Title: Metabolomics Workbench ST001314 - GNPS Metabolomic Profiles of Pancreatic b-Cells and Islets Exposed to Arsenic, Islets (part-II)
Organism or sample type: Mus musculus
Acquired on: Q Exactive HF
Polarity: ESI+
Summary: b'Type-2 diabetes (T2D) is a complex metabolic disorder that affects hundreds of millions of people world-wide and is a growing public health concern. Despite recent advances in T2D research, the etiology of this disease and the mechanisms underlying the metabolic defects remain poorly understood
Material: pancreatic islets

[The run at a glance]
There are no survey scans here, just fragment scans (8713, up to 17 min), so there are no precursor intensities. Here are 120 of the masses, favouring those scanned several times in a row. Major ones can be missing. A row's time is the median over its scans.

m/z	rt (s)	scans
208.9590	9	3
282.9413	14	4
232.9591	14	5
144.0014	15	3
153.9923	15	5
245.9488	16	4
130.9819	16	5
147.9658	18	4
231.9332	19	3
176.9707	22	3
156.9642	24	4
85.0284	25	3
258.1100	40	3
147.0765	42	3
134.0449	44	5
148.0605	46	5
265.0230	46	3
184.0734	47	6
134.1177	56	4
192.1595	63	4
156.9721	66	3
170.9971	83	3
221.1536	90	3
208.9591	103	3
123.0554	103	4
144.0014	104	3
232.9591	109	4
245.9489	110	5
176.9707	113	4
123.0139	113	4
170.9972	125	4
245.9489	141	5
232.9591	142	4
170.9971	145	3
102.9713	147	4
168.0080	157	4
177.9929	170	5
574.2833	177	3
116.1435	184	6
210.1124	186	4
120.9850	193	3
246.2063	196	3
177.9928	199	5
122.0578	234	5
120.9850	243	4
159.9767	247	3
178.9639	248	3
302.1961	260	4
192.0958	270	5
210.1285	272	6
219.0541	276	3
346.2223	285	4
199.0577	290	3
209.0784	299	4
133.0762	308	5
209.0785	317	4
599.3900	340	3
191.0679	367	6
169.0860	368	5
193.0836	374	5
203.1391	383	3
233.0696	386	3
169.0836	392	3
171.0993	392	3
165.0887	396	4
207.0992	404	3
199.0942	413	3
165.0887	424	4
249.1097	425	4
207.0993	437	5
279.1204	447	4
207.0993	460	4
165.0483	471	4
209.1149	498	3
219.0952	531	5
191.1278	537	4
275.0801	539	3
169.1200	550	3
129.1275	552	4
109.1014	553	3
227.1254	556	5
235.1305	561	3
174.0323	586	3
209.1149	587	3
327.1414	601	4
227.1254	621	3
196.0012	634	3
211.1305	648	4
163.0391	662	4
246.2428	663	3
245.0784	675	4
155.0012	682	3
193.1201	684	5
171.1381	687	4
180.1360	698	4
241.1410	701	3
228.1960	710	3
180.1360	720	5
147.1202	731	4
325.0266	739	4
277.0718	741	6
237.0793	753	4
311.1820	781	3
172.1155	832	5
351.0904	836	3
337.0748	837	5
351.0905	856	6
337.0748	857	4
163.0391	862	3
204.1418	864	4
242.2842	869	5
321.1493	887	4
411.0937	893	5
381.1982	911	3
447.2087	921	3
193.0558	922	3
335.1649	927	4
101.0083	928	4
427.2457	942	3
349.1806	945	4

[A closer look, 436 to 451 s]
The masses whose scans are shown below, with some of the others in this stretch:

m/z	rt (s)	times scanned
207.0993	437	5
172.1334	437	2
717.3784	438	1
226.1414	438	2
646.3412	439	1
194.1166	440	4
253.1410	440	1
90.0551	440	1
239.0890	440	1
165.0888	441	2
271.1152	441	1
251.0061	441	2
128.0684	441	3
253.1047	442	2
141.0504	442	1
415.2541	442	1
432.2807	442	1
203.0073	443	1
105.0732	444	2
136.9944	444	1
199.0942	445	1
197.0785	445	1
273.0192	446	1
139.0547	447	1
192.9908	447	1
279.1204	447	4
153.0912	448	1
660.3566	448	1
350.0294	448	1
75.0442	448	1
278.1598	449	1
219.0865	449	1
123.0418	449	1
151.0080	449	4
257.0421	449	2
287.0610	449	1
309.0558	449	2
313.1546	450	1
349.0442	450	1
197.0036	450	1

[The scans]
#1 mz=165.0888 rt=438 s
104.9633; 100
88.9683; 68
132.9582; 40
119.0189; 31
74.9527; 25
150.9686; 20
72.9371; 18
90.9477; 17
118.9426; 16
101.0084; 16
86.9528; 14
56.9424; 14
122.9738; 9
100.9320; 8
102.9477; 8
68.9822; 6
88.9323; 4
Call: Likely inorganic or metal-containing ion.

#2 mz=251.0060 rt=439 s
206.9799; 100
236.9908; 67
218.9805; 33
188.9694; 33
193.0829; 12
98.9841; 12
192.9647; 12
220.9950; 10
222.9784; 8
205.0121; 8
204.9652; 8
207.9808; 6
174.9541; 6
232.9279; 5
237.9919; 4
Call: Likely inorganic or metal-containing ion.

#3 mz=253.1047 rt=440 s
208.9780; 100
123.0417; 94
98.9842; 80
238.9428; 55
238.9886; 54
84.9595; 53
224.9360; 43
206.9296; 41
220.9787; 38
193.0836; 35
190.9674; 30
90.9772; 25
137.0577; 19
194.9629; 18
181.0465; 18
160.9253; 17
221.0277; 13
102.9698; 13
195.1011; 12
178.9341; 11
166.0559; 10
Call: Likely inorganic or metal-containing ion. A better scan would help confirm this.

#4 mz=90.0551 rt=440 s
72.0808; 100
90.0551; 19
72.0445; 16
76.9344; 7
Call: Ion C3H8NO2+, likely [M+H]+ of C3H7NO2; structure open.

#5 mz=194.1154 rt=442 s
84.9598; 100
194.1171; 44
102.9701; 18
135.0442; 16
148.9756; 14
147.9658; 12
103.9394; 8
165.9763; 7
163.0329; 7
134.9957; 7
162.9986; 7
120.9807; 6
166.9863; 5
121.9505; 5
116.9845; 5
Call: Tentative composition C9H17NNaO2+. Another ion of the same compound would help confirm this. Some main peaks are unassigned, so the spectrum may be mixed.

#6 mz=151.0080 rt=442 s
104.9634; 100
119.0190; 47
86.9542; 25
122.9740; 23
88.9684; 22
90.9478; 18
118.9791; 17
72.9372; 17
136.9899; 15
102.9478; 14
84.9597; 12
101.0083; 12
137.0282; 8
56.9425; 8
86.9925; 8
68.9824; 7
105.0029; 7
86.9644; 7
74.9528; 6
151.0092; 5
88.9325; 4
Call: Likely inorganic or metal-containing ion.

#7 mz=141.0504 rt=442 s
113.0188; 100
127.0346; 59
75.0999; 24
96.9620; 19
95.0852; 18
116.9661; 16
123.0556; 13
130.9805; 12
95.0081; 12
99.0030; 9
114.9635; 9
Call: Mass differences fit C2H4 to 113.0188, C2H6O to 95.0081.

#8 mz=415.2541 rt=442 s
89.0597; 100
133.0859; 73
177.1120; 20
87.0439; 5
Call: Level 2: Nonaethylene glycol | C18H38O10 | [M+H]+ | OCCOCCOCCOCCOCCOCCOCCOCCOCCO. (Organooxygen compounds).
Assigned peaks:
- 87.0439: C4H7O2+
- 89.0597: C4H9O2+ from *CCOCCO
- 133.0859: C6H13O3+ from *CCOCCOCCO
- 177.1120: C8H17O4+ from *CCOCCOCCOCCO

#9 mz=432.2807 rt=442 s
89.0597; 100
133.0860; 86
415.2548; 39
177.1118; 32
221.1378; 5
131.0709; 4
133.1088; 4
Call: Appears at about the same time as scan 8, and the two masses fit one molecule, C18H38O10, as [M+H]+ there and [M+NH4]+ here. Likely Nonaethylene glycol, OCCOCCOCCOCCOCCOCCOCCOCCOCCO (C18H38O10, [M+NH4]+). Class: Organooxygen compounds.
Possible structures for C18H38O10 [M+NH4]+ (probability):
- 88% Nonaethylene glycol, OCCOCCOCCOCCOCCOCCOCCOCCOCCO
- 12% none of these
Assigned peaks:
- 89.0597: C4H9O2+ from *CCOCCO
- 131.0709: C6H11O3+
- 133.0860: C6H13O3+ from *CCOCCOCCO
- 177.1118: C8H17O4+ from *CCOCCOCCOCCO
- 221.1378: C10H21O5+ from *CCOCCOCCOCCOCCO
- 415.2548: C18H39O10+ loss of NH3

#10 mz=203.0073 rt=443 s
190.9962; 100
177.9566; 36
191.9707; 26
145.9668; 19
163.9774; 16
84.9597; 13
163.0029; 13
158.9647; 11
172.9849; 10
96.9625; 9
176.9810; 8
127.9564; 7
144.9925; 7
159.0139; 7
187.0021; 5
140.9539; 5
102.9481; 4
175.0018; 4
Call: Likely inorganic or metal-containing ion.

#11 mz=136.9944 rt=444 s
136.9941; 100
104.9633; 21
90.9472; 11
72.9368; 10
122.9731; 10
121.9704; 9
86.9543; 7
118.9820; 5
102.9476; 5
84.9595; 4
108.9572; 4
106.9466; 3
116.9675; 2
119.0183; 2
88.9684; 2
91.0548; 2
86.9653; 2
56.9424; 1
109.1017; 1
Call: Likely inorganic or metal-containing ion.

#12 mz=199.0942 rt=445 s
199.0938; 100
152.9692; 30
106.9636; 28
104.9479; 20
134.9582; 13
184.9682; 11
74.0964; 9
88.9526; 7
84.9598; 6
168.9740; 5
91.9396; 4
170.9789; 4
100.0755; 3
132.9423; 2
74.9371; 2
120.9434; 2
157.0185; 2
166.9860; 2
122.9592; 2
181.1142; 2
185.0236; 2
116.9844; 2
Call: Unknown.

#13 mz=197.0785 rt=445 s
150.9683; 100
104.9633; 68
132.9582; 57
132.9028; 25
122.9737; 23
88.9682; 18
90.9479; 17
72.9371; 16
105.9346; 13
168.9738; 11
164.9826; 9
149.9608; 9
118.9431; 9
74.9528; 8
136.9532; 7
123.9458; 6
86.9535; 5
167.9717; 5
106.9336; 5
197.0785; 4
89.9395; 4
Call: Likely inorganic or metal-containing ion.

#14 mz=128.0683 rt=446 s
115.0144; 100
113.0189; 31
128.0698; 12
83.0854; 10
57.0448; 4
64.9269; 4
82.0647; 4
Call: Ion formula C4H11NNaO2+; adduct and structure open. Another ion of the same compound would help confirm this. Some main peaks are unassigned, so the spectrum may be mixed.

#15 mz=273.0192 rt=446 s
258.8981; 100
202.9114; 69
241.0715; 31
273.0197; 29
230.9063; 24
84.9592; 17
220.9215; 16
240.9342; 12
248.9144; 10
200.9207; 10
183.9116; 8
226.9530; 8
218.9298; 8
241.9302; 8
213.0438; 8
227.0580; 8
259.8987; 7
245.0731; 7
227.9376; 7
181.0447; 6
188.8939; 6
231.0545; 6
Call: Likely inorganic or metal-containing ion.

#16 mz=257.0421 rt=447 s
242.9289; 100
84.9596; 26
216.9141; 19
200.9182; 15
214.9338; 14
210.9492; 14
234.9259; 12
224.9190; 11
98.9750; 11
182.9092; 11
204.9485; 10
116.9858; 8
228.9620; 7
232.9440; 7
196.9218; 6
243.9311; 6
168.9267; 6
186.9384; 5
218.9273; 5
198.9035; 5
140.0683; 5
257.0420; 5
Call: Ion formula C9H14KO6+; adduct and structure open. Another ion of the same compound would help confirm this. Some main peaks are unassigned, so the spectrum may be mixed.

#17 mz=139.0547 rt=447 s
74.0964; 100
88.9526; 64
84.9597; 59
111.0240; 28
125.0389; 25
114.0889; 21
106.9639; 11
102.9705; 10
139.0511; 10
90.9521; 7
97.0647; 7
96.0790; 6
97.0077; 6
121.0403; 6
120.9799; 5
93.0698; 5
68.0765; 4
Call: Mass differences fit C2H4 to 111.0240.

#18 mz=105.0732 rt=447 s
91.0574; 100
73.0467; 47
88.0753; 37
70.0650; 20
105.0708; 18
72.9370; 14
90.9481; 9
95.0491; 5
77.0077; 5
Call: Mass differences fit CH4O to 73.0467.

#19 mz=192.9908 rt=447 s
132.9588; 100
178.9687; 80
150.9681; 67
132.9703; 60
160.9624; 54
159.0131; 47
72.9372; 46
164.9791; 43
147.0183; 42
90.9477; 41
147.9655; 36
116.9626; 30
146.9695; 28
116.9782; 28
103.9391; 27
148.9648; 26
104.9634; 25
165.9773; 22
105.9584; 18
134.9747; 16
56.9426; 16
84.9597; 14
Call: Likely inorganic or metal-containing ion.

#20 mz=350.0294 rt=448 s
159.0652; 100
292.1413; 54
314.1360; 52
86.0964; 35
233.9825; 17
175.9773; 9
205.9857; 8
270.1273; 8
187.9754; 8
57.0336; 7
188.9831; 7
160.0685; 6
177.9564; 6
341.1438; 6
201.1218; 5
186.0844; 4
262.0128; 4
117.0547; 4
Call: Unknown.

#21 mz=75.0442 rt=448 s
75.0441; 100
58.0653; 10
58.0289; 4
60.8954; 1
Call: Tentative composition C3H7O2+. A better scan would help confirm this.

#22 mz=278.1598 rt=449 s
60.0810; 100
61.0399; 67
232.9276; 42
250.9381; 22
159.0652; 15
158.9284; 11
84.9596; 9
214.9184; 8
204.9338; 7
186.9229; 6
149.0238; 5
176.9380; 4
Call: No confident match or formula.

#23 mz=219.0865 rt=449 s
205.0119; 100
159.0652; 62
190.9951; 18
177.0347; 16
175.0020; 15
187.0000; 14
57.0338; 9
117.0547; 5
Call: Ion formula C9H15O6+; adduct and structure open. Some main peaks are unassigned, so the spectrum may be mixed.

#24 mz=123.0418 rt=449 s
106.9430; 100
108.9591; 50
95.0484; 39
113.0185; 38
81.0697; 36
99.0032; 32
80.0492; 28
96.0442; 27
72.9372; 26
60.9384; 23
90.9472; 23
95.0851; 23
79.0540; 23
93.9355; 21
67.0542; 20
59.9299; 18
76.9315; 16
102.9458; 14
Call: Unassigned.

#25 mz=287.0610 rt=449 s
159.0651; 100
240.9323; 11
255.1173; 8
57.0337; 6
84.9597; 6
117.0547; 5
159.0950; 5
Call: Formula candidates: C8H15O11+, score 0.47.

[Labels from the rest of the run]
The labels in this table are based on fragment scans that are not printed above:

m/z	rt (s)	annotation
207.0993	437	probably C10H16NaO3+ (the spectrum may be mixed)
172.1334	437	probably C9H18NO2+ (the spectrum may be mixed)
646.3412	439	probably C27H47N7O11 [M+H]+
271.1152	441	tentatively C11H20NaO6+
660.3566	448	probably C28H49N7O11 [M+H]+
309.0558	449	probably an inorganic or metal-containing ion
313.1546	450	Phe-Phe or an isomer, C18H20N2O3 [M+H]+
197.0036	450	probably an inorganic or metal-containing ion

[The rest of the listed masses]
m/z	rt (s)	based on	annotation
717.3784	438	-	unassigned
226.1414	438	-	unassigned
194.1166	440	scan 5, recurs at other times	tentatively C9H17NNaO2+ (the spectrum may be mixed) (perhaps background, or a peak's tail)
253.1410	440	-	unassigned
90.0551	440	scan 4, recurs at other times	probably C3H7NO2 [M+H]+ (perhaps background, or a peak's tail)
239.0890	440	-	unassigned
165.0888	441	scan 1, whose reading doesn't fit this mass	unassigned
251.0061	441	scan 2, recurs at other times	probably an inorganic or metal-containing ion (perhaps background, or a peak's tail)
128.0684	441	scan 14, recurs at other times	probably C4H11NNaO2+ (the spectrum may be mixed) (perhaps background, or a peak's tail)
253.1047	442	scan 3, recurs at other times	probably an inorganic or metal-containing ion (perhaps background, or a peak's tail)
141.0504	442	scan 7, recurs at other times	unassigned (perhaps background, or a peak's tail)
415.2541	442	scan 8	putatively Nonaethylene glycol, C18H38O10 [M+H]+, usually a lab contaminant
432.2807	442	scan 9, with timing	probably [M+NH4]+ of the molecule that gives 415.2541 (putatively Nonaethylene glycol), usually a lab contaminant
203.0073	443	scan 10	probably an inorganic or metal-containing ion
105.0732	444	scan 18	unassigned
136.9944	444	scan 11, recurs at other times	probably an inorganic or metal-containing ion (perhaps background, or a peak's tail)
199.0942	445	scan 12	unassigned
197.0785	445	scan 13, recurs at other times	probably an inorganic or metal-containing ion (perhaps background, or a peak's tail)
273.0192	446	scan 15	probably an inorganic or metal-containing ion
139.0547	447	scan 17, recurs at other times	unassigned (perhaps background, or a peak's tail)
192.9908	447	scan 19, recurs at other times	probably an inorganic or metal-containing ion (perhaps background, or a peak's tail)
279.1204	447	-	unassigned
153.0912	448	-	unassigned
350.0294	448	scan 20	unassigned
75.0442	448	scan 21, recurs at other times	tentatively C3H7O2+ (perhaps background, or a peak's tail)
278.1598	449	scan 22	unassigned
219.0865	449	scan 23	probably C9H15O6+ (the spectrum may be mixed)
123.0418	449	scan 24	unassigned
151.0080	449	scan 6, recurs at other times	probably an inorganic or metal-containing ion (perhaps background, or a peak's tail)
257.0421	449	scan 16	probably C9H14KO6+ (the spectrum may be mixed)
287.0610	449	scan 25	unassigned
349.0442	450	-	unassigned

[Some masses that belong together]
- At 442 s, 2 masses probably come from one molecule, putatively Nonaethylene glycol (C18H38O10), usually a lab contaminant: 415.2541 [M+H]+ and 432.2807 [M+NH4]+.